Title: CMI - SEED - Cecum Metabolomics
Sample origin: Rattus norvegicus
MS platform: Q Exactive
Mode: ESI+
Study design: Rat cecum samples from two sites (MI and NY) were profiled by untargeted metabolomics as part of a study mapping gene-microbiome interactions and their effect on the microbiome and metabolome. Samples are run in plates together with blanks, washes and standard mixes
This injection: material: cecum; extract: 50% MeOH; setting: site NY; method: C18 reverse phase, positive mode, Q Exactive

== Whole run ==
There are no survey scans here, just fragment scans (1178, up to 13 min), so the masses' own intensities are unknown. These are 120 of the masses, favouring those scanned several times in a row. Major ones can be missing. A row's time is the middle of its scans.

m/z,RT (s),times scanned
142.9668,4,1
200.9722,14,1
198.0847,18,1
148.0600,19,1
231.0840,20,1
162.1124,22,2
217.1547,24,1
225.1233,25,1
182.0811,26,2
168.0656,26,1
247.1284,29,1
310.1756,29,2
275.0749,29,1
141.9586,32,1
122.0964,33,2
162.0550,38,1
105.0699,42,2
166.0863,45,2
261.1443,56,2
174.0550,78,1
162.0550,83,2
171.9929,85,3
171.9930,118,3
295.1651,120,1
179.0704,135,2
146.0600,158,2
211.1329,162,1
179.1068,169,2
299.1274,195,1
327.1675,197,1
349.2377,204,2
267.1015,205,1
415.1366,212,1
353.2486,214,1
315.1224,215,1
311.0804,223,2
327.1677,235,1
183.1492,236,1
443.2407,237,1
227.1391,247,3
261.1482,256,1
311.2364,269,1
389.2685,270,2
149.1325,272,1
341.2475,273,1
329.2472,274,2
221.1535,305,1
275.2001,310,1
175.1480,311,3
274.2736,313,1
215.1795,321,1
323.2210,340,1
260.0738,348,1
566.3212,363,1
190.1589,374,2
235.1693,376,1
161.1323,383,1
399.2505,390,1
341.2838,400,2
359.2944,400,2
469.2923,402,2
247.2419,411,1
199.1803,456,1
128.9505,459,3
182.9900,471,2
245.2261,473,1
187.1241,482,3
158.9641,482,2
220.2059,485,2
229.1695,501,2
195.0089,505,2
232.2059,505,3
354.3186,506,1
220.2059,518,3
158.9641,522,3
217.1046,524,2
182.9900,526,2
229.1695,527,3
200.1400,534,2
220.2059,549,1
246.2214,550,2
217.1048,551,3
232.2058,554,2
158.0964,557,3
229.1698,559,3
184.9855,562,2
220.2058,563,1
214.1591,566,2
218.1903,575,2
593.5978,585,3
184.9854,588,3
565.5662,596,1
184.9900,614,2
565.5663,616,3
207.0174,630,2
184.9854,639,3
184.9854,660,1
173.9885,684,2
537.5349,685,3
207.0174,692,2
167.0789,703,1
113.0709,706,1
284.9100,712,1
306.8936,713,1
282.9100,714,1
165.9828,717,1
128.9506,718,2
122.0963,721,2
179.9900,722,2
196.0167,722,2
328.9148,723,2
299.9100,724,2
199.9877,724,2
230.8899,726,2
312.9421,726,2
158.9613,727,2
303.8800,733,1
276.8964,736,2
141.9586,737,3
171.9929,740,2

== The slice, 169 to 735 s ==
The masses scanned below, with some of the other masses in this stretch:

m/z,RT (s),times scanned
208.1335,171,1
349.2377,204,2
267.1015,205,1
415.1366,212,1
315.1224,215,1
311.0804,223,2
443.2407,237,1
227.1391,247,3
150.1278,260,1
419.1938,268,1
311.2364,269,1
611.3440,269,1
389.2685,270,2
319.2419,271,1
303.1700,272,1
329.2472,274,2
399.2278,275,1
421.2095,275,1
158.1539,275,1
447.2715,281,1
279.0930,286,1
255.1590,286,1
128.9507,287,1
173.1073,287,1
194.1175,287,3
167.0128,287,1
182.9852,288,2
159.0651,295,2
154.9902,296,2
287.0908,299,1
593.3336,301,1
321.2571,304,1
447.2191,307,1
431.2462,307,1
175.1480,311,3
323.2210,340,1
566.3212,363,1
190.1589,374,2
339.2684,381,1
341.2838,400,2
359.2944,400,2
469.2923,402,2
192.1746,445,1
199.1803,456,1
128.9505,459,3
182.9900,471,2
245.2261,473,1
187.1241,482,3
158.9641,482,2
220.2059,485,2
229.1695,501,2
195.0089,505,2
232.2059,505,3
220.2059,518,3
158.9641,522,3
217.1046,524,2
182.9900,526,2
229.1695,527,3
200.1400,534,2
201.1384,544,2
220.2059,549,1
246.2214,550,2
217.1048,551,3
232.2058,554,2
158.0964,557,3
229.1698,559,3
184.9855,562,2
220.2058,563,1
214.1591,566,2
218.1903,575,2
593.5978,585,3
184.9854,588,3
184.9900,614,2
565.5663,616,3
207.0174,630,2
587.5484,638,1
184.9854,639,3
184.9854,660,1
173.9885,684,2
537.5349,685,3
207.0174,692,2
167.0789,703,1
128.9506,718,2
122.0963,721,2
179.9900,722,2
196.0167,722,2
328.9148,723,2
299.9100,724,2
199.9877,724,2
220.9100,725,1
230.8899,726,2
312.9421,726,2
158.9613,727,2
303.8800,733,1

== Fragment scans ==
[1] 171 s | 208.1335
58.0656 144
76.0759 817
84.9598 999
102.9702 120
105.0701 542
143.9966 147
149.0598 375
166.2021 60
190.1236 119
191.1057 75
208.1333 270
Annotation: Tentative composition C12H18NO2+. Likely class: Benzene and substituted derivatives.
Peaks:
  58.0656 C3H8N+
  76.0759 C3H10NO+
  105.0701 C8H9+
  149.0598 C9H9O2+ (C3H9N lost)
  191.1057 C12H15O2+ (NH3 lost)
  208.1333 C12H18NO2+ (precursor)

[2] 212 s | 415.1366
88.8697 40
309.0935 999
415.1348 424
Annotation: Tentative composition C20H24NaO8+. This scan alone may not settle the call.
Peaks:
  309.0935 C13H18NaO7+
  415.1348 C20H24NaO8+ (precursor)

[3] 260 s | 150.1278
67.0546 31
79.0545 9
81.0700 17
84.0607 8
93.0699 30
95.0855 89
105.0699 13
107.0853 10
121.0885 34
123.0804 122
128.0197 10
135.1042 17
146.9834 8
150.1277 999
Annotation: The ion is C10H16N+.
Peaks:
  67.0546 C5H7+ (C5H9N lost)
  79.0545 C6H7+ (C4H9N lost)
  81.0700 C6H9+ (C4H7N lost)
  93.0699 C7H9+ (C3H7N lost)
  95.0855 C7H11+ (C3H5N lost)
  105.0699 C8H9+ (C2H7N lost)
  107.0853 C8H11+ (C2H5N lost)
  121.0885 C8H11N+•
  135.1042 C9H13N+•
  150.1277 C10H16N+ (precursor)

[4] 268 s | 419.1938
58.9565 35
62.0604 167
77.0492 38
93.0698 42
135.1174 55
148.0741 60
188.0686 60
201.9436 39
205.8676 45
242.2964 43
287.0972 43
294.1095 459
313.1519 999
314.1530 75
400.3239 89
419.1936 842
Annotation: Tentative composition C23H28N2NaO4+.
Peaks:
  62.0604 C2H8NO+
  93.0698 C7H9+
  135.1174 C10H15+
  148.0741 C7H11NNaO+
  188.0686 C9H11NNaO2+
  294.1095 C16H17NNaO3+
  313.1519 C16H22N2NaO3+
  419.1936 C23H28N2NaO4+ (precursor)

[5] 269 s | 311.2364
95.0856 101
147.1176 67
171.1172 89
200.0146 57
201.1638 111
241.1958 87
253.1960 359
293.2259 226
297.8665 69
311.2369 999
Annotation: The ion is C22H31O+.
Chance of each structure for C22H32O2 [M+H-H2O]+:
  CC(C=O)C1CCC2C3=CC=C4CC(O)CCC4(C)C3CCC21C, p=29%
  CC#CC1(O)CCC2C3CCC4CC(=O)CCC4(C)C3CCC21C, p=3%
  other, p=68%
Peaks:
  95.0856 C7H11+
  147.1176 C11H15+
  171.1172 C13H15+
  201.1638 C15H21+
  241.1958 C18H25+ (C4H6O lost)
  293.2259 C22H29+ (H2O lost)
  311.2369 C22H31O+ (precursor)

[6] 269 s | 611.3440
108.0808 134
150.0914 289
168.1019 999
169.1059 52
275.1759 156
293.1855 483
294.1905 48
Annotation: Tentative composition C33H47N4O7+. Likely class: Tetrapyrroles and derivatives. This scan alone may not settle the call.
Peaks:
  108.0808 C7H10N+
  150.0914 C9H12NO+
  168.1019 C9H14NO2+
  275.1759 C16H23N2O2+
  293.1855 C16H25N2O3+

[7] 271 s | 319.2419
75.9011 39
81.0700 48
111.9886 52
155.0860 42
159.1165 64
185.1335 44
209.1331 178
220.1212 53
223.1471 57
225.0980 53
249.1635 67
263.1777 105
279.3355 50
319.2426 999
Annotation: Tentative composition C24H31+. This scan alone may not settle the call.
Peaks:
  81.0700 C6H9+
  155.0860 C12H11+
  159.1165 C12H15+
  209.1331 C16H17+
  223.1471 C17H19+ (C7H12 lost)
  249.1635 C19H21+ (C5H10 lost)
  319.2426 C24H31+ (precursor)

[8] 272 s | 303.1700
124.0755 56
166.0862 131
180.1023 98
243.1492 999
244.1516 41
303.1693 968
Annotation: [M+H]+ of C17H22N2O3; a weak lead is CCC1=C(C)C(=O)NC1=Cc1[nH]c(C)c(CCC(=O)O)c1C or something close to it. Likely class: Tetrapyrroles and derivatives.
Chance of each structure for C17H22N2O3 [M+H]+:
  CCC1=C(C)C(=O)NC1=Cc1[nH]c(C)c(CCC(=O)O)c1C, p=29%
  CCC1=C(CC)C(=Cc2[nH]cc(CCC(=O)O)c2C)NC1=O, p=5%
  CCC1=C(C)C(=O)NC1=Cc1cc(C)c(CCCC(=O)O)[nH]1, p=4%
  other, p=62%
Peaks:
  124.0755 C7H10NO+
  166.0862 C9H12NO2+
  180.1023 C10H14NO2+
  243.1492 C15H19N2O+ (C2H4O2 lost)
  303.1693 C17H23N2O3+ (precursor)

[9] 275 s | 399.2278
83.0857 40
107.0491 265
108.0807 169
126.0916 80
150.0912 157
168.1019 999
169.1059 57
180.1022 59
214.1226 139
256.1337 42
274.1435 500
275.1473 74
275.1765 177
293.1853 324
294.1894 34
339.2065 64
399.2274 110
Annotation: C23H31N2O4+; most likely C23H30N2O4 as [M+H]+. No structure assigned.
Peaks:
  83.0857 C6H11+
  107.0491 C7H7O+
  108.0807 C7H10N+
  126.0916 C7H12NO+
  150.0912 C9H12NO+
  168.1019 C9H14NO2+
  180.1022 C10H14NO2+
  214.1226 C14H16NO+
  256.1337 C16H18NO2+
  274.1435 C16H20NO3+
  293.1853 C16H25N2O3+
  339.2065 C21H27N2O2+ (C2H4O2 lost)
  399.2274 C23H31N2O4+ (precursor)

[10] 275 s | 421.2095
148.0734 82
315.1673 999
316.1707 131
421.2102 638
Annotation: Elutes with scan 9, and the two masses fit one molecule, C23H30N2O4, as [M+H]+ there and [M+Na]+ here. The ion is then C23H30N2NaO4+.
Peaks:
  148.0734 C7H11NNaO+
  315.1673 C16H24N2NaO3+
  421.2102 C23H30N2NaO4+ (precursor)

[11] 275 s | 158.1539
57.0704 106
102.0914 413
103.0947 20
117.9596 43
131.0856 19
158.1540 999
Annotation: C9H20NO+; most likely C9H19NO as [M+H]+. No structure assigned. This scan alone may not settle the call.
Peaks:
  57.0704 C4H9+
  102.0914 C5H12NO+ (C4H8 lost)
  158.1540 C9H20NO+ (precursor)

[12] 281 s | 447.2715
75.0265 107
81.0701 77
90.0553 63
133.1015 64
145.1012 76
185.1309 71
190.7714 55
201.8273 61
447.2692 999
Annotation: Tentative composition C24H40NaO6+. This ion alone may not settle the call.
Peaks:
  81.0701 C6H9+
  133.1015 C10H13+
  145.1012 C11H13+
  447.2692 C24H40NaO6+ (precursor)

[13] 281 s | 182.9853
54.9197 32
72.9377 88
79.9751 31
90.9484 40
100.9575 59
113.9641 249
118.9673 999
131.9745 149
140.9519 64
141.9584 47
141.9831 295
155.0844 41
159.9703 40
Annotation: Reads as inorganic or metal-containing ion.

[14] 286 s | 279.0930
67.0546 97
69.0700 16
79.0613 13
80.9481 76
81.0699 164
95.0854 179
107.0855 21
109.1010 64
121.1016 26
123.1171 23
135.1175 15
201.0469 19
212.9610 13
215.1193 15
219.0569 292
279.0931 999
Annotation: The ion is C18H16OP+.

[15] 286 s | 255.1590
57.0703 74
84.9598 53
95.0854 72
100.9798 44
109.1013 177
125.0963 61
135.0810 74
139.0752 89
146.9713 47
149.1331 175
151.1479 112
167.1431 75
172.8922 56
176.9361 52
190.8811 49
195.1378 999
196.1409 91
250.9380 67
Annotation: C14H23O4+; most likely C14H22O4 as [M+H]+. No structure assigned.
Peaks:
  57.0703 C4H9+
  95.0854 C7H11+
  109.1013 C8H13+
  125.0963 C8H13O+
  135.0810 C9H11O+
  139.0752 C8H11O2+
  149.1331 C11H17+
  151.1479 C11H19+
  167.1431 C11H19O+ (C3H4O3 lost)
  195.1378 C12H19O2+ (C2H4O2 lost)

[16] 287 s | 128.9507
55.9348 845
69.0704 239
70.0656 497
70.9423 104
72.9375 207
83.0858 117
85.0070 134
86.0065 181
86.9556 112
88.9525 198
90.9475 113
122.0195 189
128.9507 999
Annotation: Reads as iron adduct ion (FeC2H3NO2+). This scan alone may not settle the call.

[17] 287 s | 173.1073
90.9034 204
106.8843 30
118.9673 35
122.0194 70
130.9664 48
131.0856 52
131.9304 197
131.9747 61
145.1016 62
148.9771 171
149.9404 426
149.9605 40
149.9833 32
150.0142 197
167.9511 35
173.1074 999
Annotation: The ion is C11H13N2+. This scan alone may not settle the call.

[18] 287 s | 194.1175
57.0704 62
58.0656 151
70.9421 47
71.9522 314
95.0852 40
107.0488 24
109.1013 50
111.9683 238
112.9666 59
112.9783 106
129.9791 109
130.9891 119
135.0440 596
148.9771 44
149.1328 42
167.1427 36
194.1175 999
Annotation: C11H16NO2+; most likely C11H16NO2 as [M]+. No structure assigned.

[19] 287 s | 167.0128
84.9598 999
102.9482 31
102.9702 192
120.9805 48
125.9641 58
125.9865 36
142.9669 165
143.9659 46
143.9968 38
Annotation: Reads as inorganic or metal-containing ion.

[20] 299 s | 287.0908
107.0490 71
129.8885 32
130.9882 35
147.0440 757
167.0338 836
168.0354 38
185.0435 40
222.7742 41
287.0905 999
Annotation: Likely Sakuranetin, COc1cc(O)c2c(c1)OC(c1ccc(O)cc1)CC2=O (C16H14O5, [M+H]+).
Chance of each structure for C16H14O5 [M+H]+:
  Sakuranetin, COc1cc(O)c2c(c1)OC(c1ccc(O)cc1)CC2=O, p=74%
  other, p=26%
Peaks:
  107.0490 C7H7O+
  147.0440 C9H7O2+
  167.0338 C8H7O4+
  185.0435 C8H9O5+
  287.0905 C16H15O5+ (precursor)

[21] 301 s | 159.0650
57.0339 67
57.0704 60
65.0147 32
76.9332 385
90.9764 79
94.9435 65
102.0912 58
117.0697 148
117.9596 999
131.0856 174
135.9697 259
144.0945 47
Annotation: Reads as inorganic or metal-containing ion. This scan alone may not settle the call.

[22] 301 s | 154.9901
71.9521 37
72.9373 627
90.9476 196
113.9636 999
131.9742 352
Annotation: Reads as inorganic or metal-containing ion.

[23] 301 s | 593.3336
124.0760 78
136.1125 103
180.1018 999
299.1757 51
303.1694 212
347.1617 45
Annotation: [M+H]+ of C33H44N4O6; best candidate, uncertain: Urobilinogen, CCC1=C(C)C(Cc2[nH]c(Cc3[nH]c(CC4NC(=O)C(C)=C4CC)c(C)c3CCC(=O)O)c(CCC(=O)O)c2C)NC1=O. Likely class: Tetrapyrroles and derivatives.
Chance of each structure for C33H44N4O6 [M+H]+:
  Urobilinogen, CCC1=C(C)C(Cc2[nH]c(Cc3[nH]c(CC4NC(=O)C(C)=C4CC)c(C)c3CCC(=O)O)c(CCC(=O)O)c2C)NC1=O, p=58%
  CCC1=C(C)C(Cc2[nH]c(Cc3[nH]c(CC4NC(=O)C(CC)=C4C)c(C)c3CCC(=O)O)c(CCC(=O)O)c2C)NC1=O, p=8%
  other, p=34%
Peaks:
  124.0760 C7H10NO+
  136.1125 C9H14N+
  180.1018 C10H14NO2+
  299.1757 C18H23N2O2+
  303.1694 C17H23N2O3+

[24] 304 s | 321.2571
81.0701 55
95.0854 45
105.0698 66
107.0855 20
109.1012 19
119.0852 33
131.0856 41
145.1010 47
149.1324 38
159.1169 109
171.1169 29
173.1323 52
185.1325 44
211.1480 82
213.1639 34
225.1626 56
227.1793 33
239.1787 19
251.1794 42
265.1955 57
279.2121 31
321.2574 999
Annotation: Tentative composition C24H33+. This scan alone may not settle the call.
Chance of each structure for C24H36O2 [M+H-2H2O]+:
  CC12CCC(O)CC1=CC(O)C1C2CCC2(C)C(C3=CCCC3)CCC12, p=26%
  CC#CC(C)(O)C1CCC2C3CC=C4CC(O)CCC4(C)C3CCC21C, p=5%
  CC12CCC(C3=CCCC3)CC1=CC(O)C1C2CCC2(C)C(O)CCC12, p=5%
  C=CCC1(O)CC2C3CC=C4CC(O)CCC4(C)C3CCC2(C)C1=CC, p=3%
  other, p=61%
Peaks:
  81.0701 C6H9+
  95.0854 C7H11+
  105.0698 C8H9+
  107.0855 C8H11+
  109.1012 C8H13+
  119.0852 C9H11+
  131.0856 C10H11+
  145.1010 C11H13+
  149.1324 C11H17+
  159.1169 C12H15+
  171.1169 C13H15+
  173.1323 C13H17+
  185.1325 C14H17+
  211.1480 C16H19+
  213.1639 C16H21+
  227.1793 C17H23+ (C7H10 lost)
  239.1787 C18H23+ (C6H10 lost)
  251.1794 C19H23+ (C5H10 lost)
  265.1955 C20H25+ (C4H8 lost)
  321.2574 C24H33+ (precursor)

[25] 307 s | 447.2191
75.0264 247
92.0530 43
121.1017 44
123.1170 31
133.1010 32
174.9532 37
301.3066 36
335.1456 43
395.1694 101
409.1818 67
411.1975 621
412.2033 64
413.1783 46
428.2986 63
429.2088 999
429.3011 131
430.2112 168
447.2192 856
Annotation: Neutral losses: H2O to 429.2088, 2 H2O to 411.1975. Tentative formulas, best first: C25H35O5S+, score 0.79. Under C25H35O5S+: assigned product ions: 429.2088 C25H33O4S+, 413.1783 C24H29O4S+, 411.1975 C25H31O3S+, 335.1456 C22H23OS+, 121.1017 C9H13+, 75.0264 C3H7S+.

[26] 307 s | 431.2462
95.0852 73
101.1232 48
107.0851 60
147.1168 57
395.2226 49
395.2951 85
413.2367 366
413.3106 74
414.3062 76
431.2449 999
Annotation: Neutral losses: H2O to 413.2367. Fragments with one fitting formula: 147.1168 C11H15+, 107.0851 C8H11+, 95.0852 C7H11+.

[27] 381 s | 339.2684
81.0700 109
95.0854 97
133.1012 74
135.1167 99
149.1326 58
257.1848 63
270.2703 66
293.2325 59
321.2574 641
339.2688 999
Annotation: Tentative composition C24H35O+.
Chance of each structure:
  CC12CCC(O)CC1=CC(O)C1C2CCC2(C)C(C3=CCCC3)CCC12 as [M+H-H2O]+, p=10%
  C#CCC(C)C1CC=C2C3=C(CCC21C)C1(C)CCC(O)CC1CC3 as [M+H]+, p=7%
  C=CC(=CC)C1=CCC2C3CC=C4CC(O)CCC4(C)C3CCC12C as [M+H]+, p=3%
  other, p=80%
Peaks:
  81.0700 C6H9+
  95.0854 C7H11+
  133.1012 C10H13+
  135.1167 C10H15+
  149.1326 C11H17+
  321.2574 C24H33+ (H2O lost)
  339.2688 C24H35O+ (precursor)

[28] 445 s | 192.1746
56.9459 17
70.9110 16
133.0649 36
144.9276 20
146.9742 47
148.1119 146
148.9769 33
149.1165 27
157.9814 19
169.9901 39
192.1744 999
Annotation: The ion is C13H22N+.

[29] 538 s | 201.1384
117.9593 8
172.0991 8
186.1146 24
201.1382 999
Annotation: C13H17N2+; most likely C13H16N2 as [M+H]+. No structure assigned.
Chance of each structure for C13H16N2 [M+H]+:
  1-ethyl-6-propan-2-yl-2,7-naphthyridine, CCc1nccc2cc(C(C)C)ncc12, p=11%
  6-ethyl-1-propan-2-yl-2,7-naphthyridine, CCc1cc2ccnc(C(C)C)c2cn1, p=7%
  2-ethyl-5,7-dimethylquinolin-4-amine, CCc1cc(N)c2c(C)cc(C)cc2n1, p=3%
  other, p=79%
Peaks:
  172.0991 C11H12N2+•
  186.1146 C12H14N2+•
  201.1382 C13H17N2+ (precursor)

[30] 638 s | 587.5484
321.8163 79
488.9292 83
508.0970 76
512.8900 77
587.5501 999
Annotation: Reads as inorganic or metal-containing ion.

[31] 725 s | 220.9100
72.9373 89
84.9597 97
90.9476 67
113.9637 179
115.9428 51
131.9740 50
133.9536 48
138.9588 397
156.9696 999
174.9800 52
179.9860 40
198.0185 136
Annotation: Reads as inorganic or metal-containing ion.

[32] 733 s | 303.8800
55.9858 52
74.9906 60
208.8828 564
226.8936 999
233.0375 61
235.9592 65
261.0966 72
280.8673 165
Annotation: Reads as inorganic or metal-containing ion.

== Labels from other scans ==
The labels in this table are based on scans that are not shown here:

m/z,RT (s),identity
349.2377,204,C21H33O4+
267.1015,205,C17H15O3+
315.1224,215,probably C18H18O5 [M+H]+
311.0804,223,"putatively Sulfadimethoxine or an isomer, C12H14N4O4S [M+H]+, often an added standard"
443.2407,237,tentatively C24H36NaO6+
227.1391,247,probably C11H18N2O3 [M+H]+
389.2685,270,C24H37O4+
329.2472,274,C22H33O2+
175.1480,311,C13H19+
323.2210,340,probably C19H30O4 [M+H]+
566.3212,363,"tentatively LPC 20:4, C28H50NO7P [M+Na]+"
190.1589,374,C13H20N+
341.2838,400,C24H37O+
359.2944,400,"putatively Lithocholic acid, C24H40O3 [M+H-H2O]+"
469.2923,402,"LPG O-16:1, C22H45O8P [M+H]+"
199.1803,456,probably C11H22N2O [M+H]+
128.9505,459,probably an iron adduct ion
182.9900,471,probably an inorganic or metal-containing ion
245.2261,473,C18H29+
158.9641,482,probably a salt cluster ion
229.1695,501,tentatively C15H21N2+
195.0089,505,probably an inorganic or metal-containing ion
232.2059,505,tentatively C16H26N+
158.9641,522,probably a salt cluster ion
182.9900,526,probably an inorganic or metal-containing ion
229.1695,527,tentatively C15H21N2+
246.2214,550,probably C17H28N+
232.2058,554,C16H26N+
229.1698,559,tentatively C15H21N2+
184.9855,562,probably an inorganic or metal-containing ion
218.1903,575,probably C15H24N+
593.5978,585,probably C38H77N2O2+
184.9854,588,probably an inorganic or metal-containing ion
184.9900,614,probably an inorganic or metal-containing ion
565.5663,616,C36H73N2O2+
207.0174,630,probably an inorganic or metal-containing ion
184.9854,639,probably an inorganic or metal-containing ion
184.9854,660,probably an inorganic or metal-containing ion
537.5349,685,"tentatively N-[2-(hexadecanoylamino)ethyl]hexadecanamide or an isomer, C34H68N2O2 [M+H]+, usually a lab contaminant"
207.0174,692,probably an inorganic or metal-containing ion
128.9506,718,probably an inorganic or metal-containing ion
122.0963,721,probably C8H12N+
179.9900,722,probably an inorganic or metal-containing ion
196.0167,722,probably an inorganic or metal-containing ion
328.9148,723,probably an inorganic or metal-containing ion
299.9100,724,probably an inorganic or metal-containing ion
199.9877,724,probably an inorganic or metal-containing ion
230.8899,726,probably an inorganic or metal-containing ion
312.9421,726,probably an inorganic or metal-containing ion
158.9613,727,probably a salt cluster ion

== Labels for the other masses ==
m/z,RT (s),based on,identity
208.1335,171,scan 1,tentatively C12H18NO2+
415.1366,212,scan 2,tentatively C20H24NaO8+
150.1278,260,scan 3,C10H16N+
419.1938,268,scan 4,tentatively C23H28N2NaO4+
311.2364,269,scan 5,C22H31O+
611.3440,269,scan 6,tentatively C33H47N4O7+
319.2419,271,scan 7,tentatively C24H31+
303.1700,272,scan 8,"tentatively CCC1=C(C)C(=O)NC1=Cc1[nH]c(C)c(CCC(=O)O)c1C or an isomer, C17H22N2O3 [M+H]+"
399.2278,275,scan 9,probably C23H30N2O4 [M+H]+
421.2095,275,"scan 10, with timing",probably [M+Na]+ of the molecule that gives 399.2278 (C23H30N2O4)
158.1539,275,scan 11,probably C9H19NO [M+H]+
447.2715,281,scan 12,tentatively C24H40NaO6+
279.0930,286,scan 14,probably C18H16OP+
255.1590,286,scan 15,probably C14H22O4 [M+H]+
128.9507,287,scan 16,probably an iron adduct ion
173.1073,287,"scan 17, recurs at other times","probably C11H13N2+ (perhaps background, or a peak's tail)"
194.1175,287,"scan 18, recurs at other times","probably C11H16NO2 [M]+ (perhaps background, or a peak's tail)"
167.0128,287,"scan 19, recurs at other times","probably an inorganic or metal-containing ion (perhaps background, or a peak's tail)"
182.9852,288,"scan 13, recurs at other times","probably an inorganic or metal-containing ion (perhaps background, or a peak's tail)"
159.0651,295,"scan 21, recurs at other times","probably an inorganic or metal-containing ion (perhaps background, or a peak's tail)"
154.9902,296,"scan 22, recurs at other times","probably an inorganic or metal-containing ion (perhaps background, or a peak's tail)"
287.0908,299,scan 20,"likely Sakuranetin, C16H14O5 [M+H]+"
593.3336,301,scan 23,"tentatively Urobilinogen, C33H44N4O6 [M+H]+"
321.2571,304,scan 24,tentatively C24H33+
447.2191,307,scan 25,not assigned
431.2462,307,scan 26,not assigned
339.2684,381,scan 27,tentatively C24H35O+
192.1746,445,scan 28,probably C13H22N+
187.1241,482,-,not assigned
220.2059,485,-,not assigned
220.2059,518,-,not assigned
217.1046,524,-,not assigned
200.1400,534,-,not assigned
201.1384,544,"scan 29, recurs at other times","probably C13H16N2 [M+H]+ (perhaps background, or a peak's tail)"
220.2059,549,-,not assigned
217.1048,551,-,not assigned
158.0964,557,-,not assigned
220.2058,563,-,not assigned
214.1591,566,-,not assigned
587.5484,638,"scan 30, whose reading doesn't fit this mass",not assigned
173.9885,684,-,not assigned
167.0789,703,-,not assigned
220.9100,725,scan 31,probably an inorganic or metal-containing ion
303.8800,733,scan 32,probably an inorganic or metal-containing ion

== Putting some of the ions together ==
- At 275 s, 2 masses probably come from one molecule, C23H30N2O4: 399.2278 [M+H]+ and 421.2095 [M+Na]+.